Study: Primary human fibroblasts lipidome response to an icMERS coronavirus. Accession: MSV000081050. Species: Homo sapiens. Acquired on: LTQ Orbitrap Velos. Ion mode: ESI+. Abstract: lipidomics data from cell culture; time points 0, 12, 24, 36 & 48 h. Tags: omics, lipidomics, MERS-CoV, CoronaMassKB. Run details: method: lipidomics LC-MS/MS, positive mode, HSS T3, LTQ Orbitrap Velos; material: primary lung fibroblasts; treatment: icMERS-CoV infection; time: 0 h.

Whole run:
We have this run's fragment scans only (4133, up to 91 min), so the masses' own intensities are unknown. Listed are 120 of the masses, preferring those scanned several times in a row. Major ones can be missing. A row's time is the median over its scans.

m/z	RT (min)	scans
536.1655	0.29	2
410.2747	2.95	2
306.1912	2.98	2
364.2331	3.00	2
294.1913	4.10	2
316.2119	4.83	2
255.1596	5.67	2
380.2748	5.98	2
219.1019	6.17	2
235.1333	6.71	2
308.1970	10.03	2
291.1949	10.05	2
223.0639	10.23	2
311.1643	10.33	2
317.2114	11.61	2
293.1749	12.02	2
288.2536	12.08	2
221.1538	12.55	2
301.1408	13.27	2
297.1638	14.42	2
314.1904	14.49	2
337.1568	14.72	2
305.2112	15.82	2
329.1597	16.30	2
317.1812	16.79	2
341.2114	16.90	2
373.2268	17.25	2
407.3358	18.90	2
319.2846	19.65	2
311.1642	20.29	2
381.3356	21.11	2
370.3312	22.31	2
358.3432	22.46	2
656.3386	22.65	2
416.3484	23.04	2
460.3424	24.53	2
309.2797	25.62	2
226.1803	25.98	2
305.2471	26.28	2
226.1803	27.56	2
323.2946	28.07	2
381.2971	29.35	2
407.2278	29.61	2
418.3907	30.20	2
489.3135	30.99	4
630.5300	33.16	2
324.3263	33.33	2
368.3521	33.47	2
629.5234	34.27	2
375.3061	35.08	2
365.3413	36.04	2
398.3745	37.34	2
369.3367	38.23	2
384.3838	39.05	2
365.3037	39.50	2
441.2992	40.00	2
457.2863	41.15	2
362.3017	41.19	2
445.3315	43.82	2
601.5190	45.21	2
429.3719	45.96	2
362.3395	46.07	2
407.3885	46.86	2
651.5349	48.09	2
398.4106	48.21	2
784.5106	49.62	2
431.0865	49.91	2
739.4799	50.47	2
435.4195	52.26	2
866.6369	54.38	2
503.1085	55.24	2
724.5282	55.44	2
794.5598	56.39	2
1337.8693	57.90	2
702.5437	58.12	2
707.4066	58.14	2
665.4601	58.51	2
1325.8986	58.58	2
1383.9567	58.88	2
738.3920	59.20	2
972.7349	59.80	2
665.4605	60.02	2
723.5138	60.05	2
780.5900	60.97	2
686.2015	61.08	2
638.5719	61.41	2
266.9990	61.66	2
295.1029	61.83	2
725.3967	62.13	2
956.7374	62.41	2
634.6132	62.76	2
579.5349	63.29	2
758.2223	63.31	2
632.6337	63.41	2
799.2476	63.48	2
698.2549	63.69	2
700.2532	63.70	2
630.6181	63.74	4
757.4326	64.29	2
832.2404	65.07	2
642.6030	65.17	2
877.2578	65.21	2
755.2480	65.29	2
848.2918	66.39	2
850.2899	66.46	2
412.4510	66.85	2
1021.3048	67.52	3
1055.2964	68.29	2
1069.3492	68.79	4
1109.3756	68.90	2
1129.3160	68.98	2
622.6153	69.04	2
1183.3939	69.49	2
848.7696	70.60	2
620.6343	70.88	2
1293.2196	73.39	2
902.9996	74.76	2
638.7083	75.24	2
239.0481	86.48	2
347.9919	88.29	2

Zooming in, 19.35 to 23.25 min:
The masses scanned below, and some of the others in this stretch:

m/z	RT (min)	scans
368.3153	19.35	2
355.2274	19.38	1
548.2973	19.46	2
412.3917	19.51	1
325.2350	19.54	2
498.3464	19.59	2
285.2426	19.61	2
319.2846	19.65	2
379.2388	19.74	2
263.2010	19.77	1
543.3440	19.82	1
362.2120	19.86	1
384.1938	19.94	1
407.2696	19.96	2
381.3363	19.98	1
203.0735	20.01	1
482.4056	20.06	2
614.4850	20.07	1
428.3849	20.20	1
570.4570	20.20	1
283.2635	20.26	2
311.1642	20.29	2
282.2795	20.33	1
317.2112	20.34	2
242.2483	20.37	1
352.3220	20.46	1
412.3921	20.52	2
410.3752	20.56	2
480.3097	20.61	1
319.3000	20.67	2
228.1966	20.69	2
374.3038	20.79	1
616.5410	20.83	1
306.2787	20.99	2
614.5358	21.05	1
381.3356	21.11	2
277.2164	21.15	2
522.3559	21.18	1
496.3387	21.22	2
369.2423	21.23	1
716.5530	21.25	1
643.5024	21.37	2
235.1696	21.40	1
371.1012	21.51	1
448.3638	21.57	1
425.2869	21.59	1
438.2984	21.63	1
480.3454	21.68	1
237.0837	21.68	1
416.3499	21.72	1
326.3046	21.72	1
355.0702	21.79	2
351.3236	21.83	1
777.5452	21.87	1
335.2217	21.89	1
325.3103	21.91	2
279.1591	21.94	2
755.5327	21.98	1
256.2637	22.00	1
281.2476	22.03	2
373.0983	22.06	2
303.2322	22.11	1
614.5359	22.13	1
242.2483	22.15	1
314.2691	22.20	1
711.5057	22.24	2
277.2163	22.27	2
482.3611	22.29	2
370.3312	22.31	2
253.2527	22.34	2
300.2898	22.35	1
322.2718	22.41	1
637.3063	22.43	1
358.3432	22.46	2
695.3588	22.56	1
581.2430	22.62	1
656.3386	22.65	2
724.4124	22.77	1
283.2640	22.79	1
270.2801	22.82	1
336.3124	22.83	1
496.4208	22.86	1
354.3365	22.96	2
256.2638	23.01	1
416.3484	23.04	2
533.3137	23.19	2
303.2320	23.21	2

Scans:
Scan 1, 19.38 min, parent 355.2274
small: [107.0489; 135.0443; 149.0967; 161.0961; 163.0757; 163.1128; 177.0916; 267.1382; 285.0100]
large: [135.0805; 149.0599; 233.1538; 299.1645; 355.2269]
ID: Likely formula C23H30O3 ([M+H]+, ion C23H31O3+).
Fragment ions: 107.0489: C7H7O+ | 135.0443: C8H7O2+ | 135.0805: C9H11O+ | 149.0599: C9H9O2+ | 149.0967: C10H13O+ | 161.0961: C11H13O+ | 163.0757: C10H11O2+ | 177.0916: C11H13O2+ | 233.1538: C15H21O2+ | 267.1382: C18H19O2+ loss of C5H12O | 299.1645: C19H23O3+ loss of C4H8 | 355.2269: precursor

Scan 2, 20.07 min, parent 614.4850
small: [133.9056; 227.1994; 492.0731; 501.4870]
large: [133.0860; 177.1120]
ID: Likely formula C31H64O10 ([M+NH4]+, ion C31H68NO10+).
Candidates for C31H64O10 [M+NH4]+, with the chance of each: CCCCCCCCCCCCCOCCOCCOCCOCCOCCOCCOCCOCCOCCO 20% | something else 80%
Fragment ions: 133.0860: C6H13O3+ | 177.1120: C8H17O4+ | 227.1994: C14H27O2+

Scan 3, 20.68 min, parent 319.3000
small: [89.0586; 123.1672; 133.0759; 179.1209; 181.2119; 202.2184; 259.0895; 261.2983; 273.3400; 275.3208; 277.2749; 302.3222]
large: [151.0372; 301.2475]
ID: The ion is C22H39O+. A better scan would help confirm this. Much of the strong signal is not assigned to this ion.

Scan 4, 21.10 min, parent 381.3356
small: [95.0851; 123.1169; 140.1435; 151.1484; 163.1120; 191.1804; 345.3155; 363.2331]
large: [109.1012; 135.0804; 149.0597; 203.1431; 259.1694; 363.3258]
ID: Ion formula probably C24H45O3+. A better scan would help confirm this.
Fragment ions: 95.0851: C7H11+ | 109.1012: C8H13+ | 123.1169: C9H15+ | 135.0804: C9H11O+ | 151.1484: C11H19+ | 163.1120: C11H15O+ | 191.1804: C14H23+ | 203.1431: C14H19O+ | 345.3155: C24H41O+ loss of 2 H2O | 363.3258: C24H43O2+ loss of H2O

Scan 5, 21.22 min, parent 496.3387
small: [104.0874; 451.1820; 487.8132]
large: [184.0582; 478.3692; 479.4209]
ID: The ion is C24H51NO7P+. A better scan would help confirm this. Much of the strong signal is not assigned to this ion.

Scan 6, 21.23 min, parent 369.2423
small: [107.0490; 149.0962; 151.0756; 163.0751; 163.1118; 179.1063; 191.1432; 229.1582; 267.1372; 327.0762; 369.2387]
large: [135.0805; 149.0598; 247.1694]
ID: Likely formula C24H32O3 ([M+H]+, ion C24H33O3+).
Fragment ions: 107.0490: C7H7O+ | 135.0805: C9H11O+ | 149.0598: C9H9O2+ | 149.0962: C10H13O+ | 151.0756: C9H11O2+ | 163.0751: C10H11O2+ | 163.1118: C11H15O+ | 179.1063: C11H15O2+ | 191.1432: C13H19O+ | 229.1582: C16H21O+ | 247.1694: C16H23O2+ | 267.1372: C18H19O2+ | 369.2387: precursor

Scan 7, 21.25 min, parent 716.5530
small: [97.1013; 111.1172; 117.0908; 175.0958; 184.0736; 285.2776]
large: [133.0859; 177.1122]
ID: Tentatively CCCCCCCCCCCCCCOCCOCCOCCOCCOCCOCCOCCOCCOCCOCCOCCO or a related isomer (C36H74O12, [M+NH4]+). Likely class: Organooxygen compounds.
Fragment ions: 97.1013: C7H13+ | 111.1172: C8H15+ | 117.0908: C6H13O2+ | 133.0859: C6H13O3+ | 175.0958: C8H15O4+ | 177.1122: C8H17O4+ | 285.2776: C18H37O2+

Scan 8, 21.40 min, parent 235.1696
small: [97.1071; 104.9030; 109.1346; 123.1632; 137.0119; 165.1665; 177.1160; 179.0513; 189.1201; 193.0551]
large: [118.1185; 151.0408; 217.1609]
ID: Ion formula probably C15H23O2+. A better scan would help confirm this. Much of the strong signal is not assigned to this ion.

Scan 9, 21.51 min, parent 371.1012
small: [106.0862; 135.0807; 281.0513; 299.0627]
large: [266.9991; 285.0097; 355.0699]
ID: Reads as siloxane background ion. A better scan would help confirm this.

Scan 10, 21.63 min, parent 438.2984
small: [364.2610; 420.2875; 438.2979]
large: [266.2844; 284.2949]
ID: Lipid LPE O-16:1 (C21H44NO6P, [M+H]+), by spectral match.
Fragment ions: 266.2844: C18H36N+ | 284.2949: C18H38NO+ | 364.2610: C18H39NO4P+ loss of C3H6O2 | 420.2875: C21H43NO5P+ loss of H2O | 438.2979: precursor

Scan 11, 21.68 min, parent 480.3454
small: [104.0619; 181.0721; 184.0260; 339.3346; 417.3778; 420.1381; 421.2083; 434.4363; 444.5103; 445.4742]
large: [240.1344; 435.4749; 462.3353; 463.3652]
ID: The ion is C24H51NO6P+. A better scan would help confirm this.

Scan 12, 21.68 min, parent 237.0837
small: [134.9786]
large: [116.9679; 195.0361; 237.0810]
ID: Reads as inorganic or metal-containing ion.

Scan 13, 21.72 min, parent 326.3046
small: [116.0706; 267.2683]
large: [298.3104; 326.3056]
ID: The ion is C20H40NO2+.
Fragment ions: 116.0706: C5H10NO2+ | 267.2683: C18H35O+ loss of C2H5NO | 298.3104: C19H40NO+ loss of CO | 326.3056: precursor

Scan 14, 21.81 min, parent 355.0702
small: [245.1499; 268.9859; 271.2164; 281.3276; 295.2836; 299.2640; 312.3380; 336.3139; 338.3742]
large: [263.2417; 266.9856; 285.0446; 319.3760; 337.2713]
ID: Reads as siloxane background ion. A better scan would help confirm this.

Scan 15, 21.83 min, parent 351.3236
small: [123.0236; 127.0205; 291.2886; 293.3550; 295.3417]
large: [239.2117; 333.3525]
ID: Ion formula probably C19H39N6+. A better scan would help confirm this.
Candidates for C19H38N6 [M+H]+, with the chance of each: CC(C)(C)CC(C)(C)Nc1nc(N)nc(NC(C)(C)CC(C)(C)C)n1 (in silico) 12% | something else 88%

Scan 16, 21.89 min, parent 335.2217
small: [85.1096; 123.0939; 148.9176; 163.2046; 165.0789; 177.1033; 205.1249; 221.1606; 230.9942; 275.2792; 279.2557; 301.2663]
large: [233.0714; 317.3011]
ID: The ion is C20H31O4+. A better scan would help confirm this. Much of the strong signal is not assigned to this ion.

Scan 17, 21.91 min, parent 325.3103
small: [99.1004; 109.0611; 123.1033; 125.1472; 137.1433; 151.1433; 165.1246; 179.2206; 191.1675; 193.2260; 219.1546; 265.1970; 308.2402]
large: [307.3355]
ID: The ion is C21H41O2+. A better scan would help confirm this. Much of the strong signal is not assigned to this ion.

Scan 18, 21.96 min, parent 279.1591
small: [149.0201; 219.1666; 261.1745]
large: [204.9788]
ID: The ion is C16H23O4+. A better scan would help confirm this. Much of the strong signal is not assigned to this ion.

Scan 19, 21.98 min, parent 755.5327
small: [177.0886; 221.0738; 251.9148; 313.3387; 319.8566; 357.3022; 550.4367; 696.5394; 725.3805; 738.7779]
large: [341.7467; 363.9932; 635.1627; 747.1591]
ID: Ion formula probably C41H76N2O8P+. A better scan would help confirm this. Much of the strong signal is not assigned to this ion.

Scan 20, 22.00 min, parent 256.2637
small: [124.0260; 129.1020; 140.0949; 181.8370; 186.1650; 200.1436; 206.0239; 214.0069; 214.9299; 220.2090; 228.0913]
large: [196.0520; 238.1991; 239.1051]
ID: Ion formula probably C16H34NO+. A better scan would help confirm this. Much of the strong signal is not assigned to this ion.

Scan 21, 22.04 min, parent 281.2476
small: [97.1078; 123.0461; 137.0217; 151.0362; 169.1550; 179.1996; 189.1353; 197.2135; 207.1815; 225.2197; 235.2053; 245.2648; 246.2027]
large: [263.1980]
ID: Ion formula probably C18H33O2+. Much of the strong signal is not assigned to this ion.

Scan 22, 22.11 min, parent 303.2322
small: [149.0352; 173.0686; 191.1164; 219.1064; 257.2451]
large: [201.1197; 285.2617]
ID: The ion is C20H31O2+. A better scan would help confirm this. Much of the strong signal is not assigned to this ion.

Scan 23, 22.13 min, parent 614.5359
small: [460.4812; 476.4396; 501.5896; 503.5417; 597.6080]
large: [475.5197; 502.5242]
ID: Ion formula probably C36H72NO6+. A better scan would help confirm this.

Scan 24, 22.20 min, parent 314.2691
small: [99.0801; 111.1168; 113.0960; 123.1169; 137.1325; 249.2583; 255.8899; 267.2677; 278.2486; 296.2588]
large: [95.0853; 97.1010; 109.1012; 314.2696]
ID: Likely formula C18H35NO3 ([M+H]+, ion C18H36NO3+).
Fragment ions: 95.0853: C7H11+ | 97.1010: C7H13+ | 99.0801: C6H11O+ | 109.1012: C8H13+ | 111.1168: C8H15+ | 113.0960: C7H13O+ | 123.1169: C9H15+ | 137.1325: C10H17+ | 278.2486: C18H32NO+ loss of 2 H2O | 296.2588: C18H34NO2+ loss of H2O | 314.2696: precursor

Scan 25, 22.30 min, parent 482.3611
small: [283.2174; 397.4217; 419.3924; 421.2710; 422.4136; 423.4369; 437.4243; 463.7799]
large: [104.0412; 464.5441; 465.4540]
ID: The ion is C24H53NO6P+. A better scan would help confirm this. Much of the strong signal is not assigned to this ion.

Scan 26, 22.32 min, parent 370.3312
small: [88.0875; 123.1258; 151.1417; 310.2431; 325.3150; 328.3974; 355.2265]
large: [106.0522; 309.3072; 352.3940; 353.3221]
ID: Ion formula probably C22H44NO3+. A better scan would help confirm this. Much of the strong signal is not assigned to this ion.

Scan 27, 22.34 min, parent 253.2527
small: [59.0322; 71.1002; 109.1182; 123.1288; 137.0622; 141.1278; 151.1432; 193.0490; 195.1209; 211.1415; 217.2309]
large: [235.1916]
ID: The ion is C17H33O+. A better scan would help confirm this. Much of the strong signal is not assigned to this ion.

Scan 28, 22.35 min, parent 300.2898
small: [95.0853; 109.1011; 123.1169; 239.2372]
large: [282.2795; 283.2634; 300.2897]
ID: Likely Palmitoylethanolamide, CCCCCCCCCCCCCCCC(=O)NCCO or a close isomer (C18H37NO2, [M+H]+). Likely class: Organonitrogen compounds.
Fragment ions: 95.0853: C7H11+ | 109.1011: C8H13+ | 123.1169: C9H15+ | 239.2372: C16H31O+ loss of C2H7NO | 282.2795: C18H36NO+ loss of H2O | 283.2634: C18H35O2+ loss of NH3 | 300.2897: precursor

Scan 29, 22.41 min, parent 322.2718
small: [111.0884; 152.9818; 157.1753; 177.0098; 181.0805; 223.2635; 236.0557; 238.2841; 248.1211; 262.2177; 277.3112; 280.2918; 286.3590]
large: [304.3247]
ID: Comes out with scan 28, and together they fit one molecule, C18H37NO2, as [M+H]+ there and [M+Na]+ here. So this ion is probably C18H37NNaO2+.

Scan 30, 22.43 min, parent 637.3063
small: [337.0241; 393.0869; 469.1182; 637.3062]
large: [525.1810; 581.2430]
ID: Precursor loses C4H8 to 581.2430. Candidate ion formulas, none certain: C29H49O15+ 0.86. Top candidate: [M+H]+ of C29H48O15. If C29H49O15+: peaks explained: 581.2430 C25H41O15+, 525.1810 C21H33O15+, 469.1182 C17H25O15+, 393.0869 C11H21O15+.

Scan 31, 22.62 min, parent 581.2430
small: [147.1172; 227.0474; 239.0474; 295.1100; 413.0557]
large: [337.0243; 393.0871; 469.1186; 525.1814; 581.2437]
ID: Precursor loses C4H8 to 525.1814. Small ions: 147.1172 C11H15+.

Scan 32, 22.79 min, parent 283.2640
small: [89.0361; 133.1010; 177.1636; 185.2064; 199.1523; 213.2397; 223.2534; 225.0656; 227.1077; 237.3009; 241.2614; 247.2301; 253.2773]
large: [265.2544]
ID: Ion formula probably C18H35O2+. A better scan would help confirm this.

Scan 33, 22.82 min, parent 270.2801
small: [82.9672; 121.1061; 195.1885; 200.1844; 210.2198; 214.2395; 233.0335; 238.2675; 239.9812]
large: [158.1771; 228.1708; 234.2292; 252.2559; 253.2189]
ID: Ion formula probably C17H36NO+. A better scan would help confirm this. Much of the strong signal is not assigned to this ion.

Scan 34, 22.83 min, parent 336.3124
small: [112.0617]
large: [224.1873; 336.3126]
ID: [M+H]+ of C19H37N5; best candidate, uncertain: CC(C)(C)CC(C)(C)Nc1ncnc(NC(C)(C)CC(C)(C)C)n1. Likely class: Triazines.
Candidates for C19H37N5 [M+H]+, with the chance of each: CC(C)(C)CC(C)(C)Nc1ncnc(NC(C)(C)CC(C)(C)C)n1 51% | 2-N,4-N-bis(2-ethylhexyl)-1,3,5-triazine-2,4-diamine, CCCCC(CC)CNc1ncnc(NCC(CC)CCCC)n1 6% | CCC(C)(C)C(C)(C)Nc1ncnc(NC(C)(C)C(C)(C)CC)n1 3% | something else 40%
Fragment ions: 224.1873: C11H22N5+ | 336.3126: precursor

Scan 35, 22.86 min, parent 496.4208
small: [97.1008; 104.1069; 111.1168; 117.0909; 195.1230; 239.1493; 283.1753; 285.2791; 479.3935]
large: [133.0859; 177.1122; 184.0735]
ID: Small ions: 133.0859 C6H13O3+, 104.1069 C5H14NO+. Commonly read as 133.0859 (polyethylene glycol unit), 104.1069 (choline), though other structures fit.

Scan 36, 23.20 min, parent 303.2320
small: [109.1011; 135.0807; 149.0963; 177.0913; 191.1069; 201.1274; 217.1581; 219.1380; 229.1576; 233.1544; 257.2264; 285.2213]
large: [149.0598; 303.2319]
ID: The ion is C20H31O2+.
Fragment ions: 109.1011: C8H13+ | 135.0807: C9H11O+ | 149.0598: C9H9O2+ | 149.0963: C10H13O+ | 177.0913: C11H13O2+ | 191.1069: C12H15O2+ | 201.1274: C14H17O+ | 217.1581: C15H21O+ loss of C5H10O | 219.1380: C14H19O2+ loss of C6H12 | 229.1576: C16H21O+ loss of C4H10O | 233.1544: C15H21O2+ loss of C5H10 | 257.2264: C19H29+ loss of CH2O2 | 285.2213: C20H29O+ loss of H2O | 303.2319: precursor

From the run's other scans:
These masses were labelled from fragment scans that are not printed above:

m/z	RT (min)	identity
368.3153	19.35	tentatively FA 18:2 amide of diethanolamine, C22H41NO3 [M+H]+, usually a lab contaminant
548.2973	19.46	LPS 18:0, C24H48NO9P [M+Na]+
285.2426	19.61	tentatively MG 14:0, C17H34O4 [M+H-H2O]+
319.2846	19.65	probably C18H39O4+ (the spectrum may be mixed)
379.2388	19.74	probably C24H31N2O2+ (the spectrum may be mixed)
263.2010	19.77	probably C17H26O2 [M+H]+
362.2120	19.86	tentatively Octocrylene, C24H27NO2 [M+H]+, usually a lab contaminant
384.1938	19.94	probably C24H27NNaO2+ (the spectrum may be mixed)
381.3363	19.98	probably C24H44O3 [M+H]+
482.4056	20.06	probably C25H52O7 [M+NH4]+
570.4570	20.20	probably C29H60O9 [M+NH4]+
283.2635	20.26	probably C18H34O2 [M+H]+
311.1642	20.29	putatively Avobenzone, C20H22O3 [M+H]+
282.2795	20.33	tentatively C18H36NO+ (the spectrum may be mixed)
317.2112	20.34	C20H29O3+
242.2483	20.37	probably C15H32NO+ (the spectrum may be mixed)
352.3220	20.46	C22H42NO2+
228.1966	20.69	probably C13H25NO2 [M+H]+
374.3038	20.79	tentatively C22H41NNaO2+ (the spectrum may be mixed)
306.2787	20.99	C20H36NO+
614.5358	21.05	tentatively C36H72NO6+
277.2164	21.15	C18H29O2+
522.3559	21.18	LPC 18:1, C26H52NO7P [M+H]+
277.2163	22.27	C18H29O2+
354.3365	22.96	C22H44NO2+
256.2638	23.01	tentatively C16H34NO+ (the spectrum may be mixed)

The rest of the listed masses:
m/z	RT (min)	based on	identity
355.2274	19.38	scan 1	probably C23H30O3 [M+H]+
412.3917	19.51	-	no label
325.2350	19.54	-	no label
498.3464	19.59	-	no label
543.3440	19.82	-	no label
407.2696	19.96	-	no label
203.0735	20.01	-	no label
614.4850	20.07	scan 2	probably C31H64O10 [M+NH4]+
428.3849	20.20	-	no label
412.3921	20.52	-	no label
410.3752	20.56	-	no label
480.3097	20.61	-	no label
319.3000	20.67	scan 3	probably C22H39O+ (the spectrum may be mixed)
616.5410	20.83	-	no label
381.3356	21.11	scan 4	tentatively C24H45O3+
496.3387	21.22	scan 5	probably C24H51NO7P+ (the spectrum may be mixed)
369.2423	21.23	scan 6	probably C24H32O3 [M+H]+
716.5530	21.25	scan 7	tentatively CCCCCCCCCCCCCCOCCOCCOCCOCCOCCOCCOCCOCCOCCOCCOCCO or an isomer, C36H74O12 [M+NH4]+, usually a lab contaminant
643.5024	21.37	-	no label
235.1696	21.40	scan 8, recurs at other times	tentatively C15H23O2+ (the spectrum may be mixed) (perhaps background, or a peak's tail)
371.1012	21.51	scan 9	probably a siloxane background ion
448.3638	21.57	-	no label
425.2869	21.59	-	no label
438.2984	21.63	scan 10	putatively LPE O-16:1, C21H44NO6P [M+H]+
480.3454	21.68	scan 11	probably C24H51NO6P+
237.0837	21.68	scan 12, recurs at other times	probably an inorganic or metal-containing ion (perhaps background, or a peak's tail)
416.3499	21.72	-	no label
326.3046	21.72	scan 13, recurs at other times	C20H40NO2+ (perhaps background, or a peak's tail)
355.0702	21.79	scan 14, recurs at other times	probably a siloxane background ion (perhaps background, or a peak's tail)
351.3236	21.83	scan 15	tentatively C19H39N6+
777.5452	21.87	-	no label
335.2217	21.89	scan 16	probably C20H31O4+ (the spectrum may be mixed)
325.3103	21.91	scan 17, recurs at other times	probably C21H41O2+ (the spectrum may be mixed) (perhaps background, or a peak's tail)
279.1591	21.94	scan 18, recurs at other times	probably C16H23O4+ (the spectrum may be mixed) (perhaps background, or a peak's tail)
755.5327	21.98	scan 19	tentatively C41H76N2O8P+ (the spectrum may be mixed)
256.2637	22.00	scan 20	tentatively C16H34NO+ (the spectrum may be mixed)
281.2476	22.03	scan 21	tentatively C18H33O2+ (the spectrum may be mixed)
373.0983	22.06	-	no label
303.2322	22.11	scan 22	probably C20H31O2+ (the spectrum may be mixed)
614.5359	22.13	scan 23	tentatively C36H72NO6+
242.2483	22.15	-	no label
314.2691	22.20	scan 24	probably C18H35NO3 [M+H]+
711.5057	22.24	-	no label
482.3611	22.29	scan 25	probably C24H53NO6P+ (the spectrum may be mixed)
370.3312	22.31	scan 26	tentatively C22H44NO3+ (the spectrum may be mixed)
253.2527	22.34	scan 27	probably C17H33O+ (the spectrum may be mixed)
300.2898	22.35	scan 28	likely Palmitoylethanolamide or an isomer, C18H37NO2 [M+H]+
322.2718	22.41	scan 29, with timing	probably [M+Na]+ of the molecule that gives 300.2898 (likely Palmitoylethanolamide or an isomer)
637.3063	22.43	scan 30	no label
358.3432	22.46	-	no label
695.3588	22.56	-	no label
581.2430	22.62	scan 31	no label
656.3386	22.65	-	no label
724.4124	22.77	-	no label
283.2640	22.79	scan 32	tentatively C18H35O2+
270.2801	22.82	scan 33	tentatively C17H36NO+ (the spectrum may be mixed)
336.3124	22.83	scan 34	tentatively CC(C)(C)CC(C)(C)Nc1ncnc(NC(C)(C)CC(C)(C)C)n1, C19H37N5 [M+H]+, usually a lab contaminant
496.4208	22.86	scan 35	no label
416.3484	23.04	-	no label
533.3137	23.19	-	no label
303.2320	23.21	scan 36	C20H31O2+

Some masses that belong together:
- At 22.35 min, 2 masses probably come from one molecule, likely Palmitoylethanolamide or an isomer (C18H37NO2): 300.2898 [M+H]+ and 322.2718 [M+Na]+.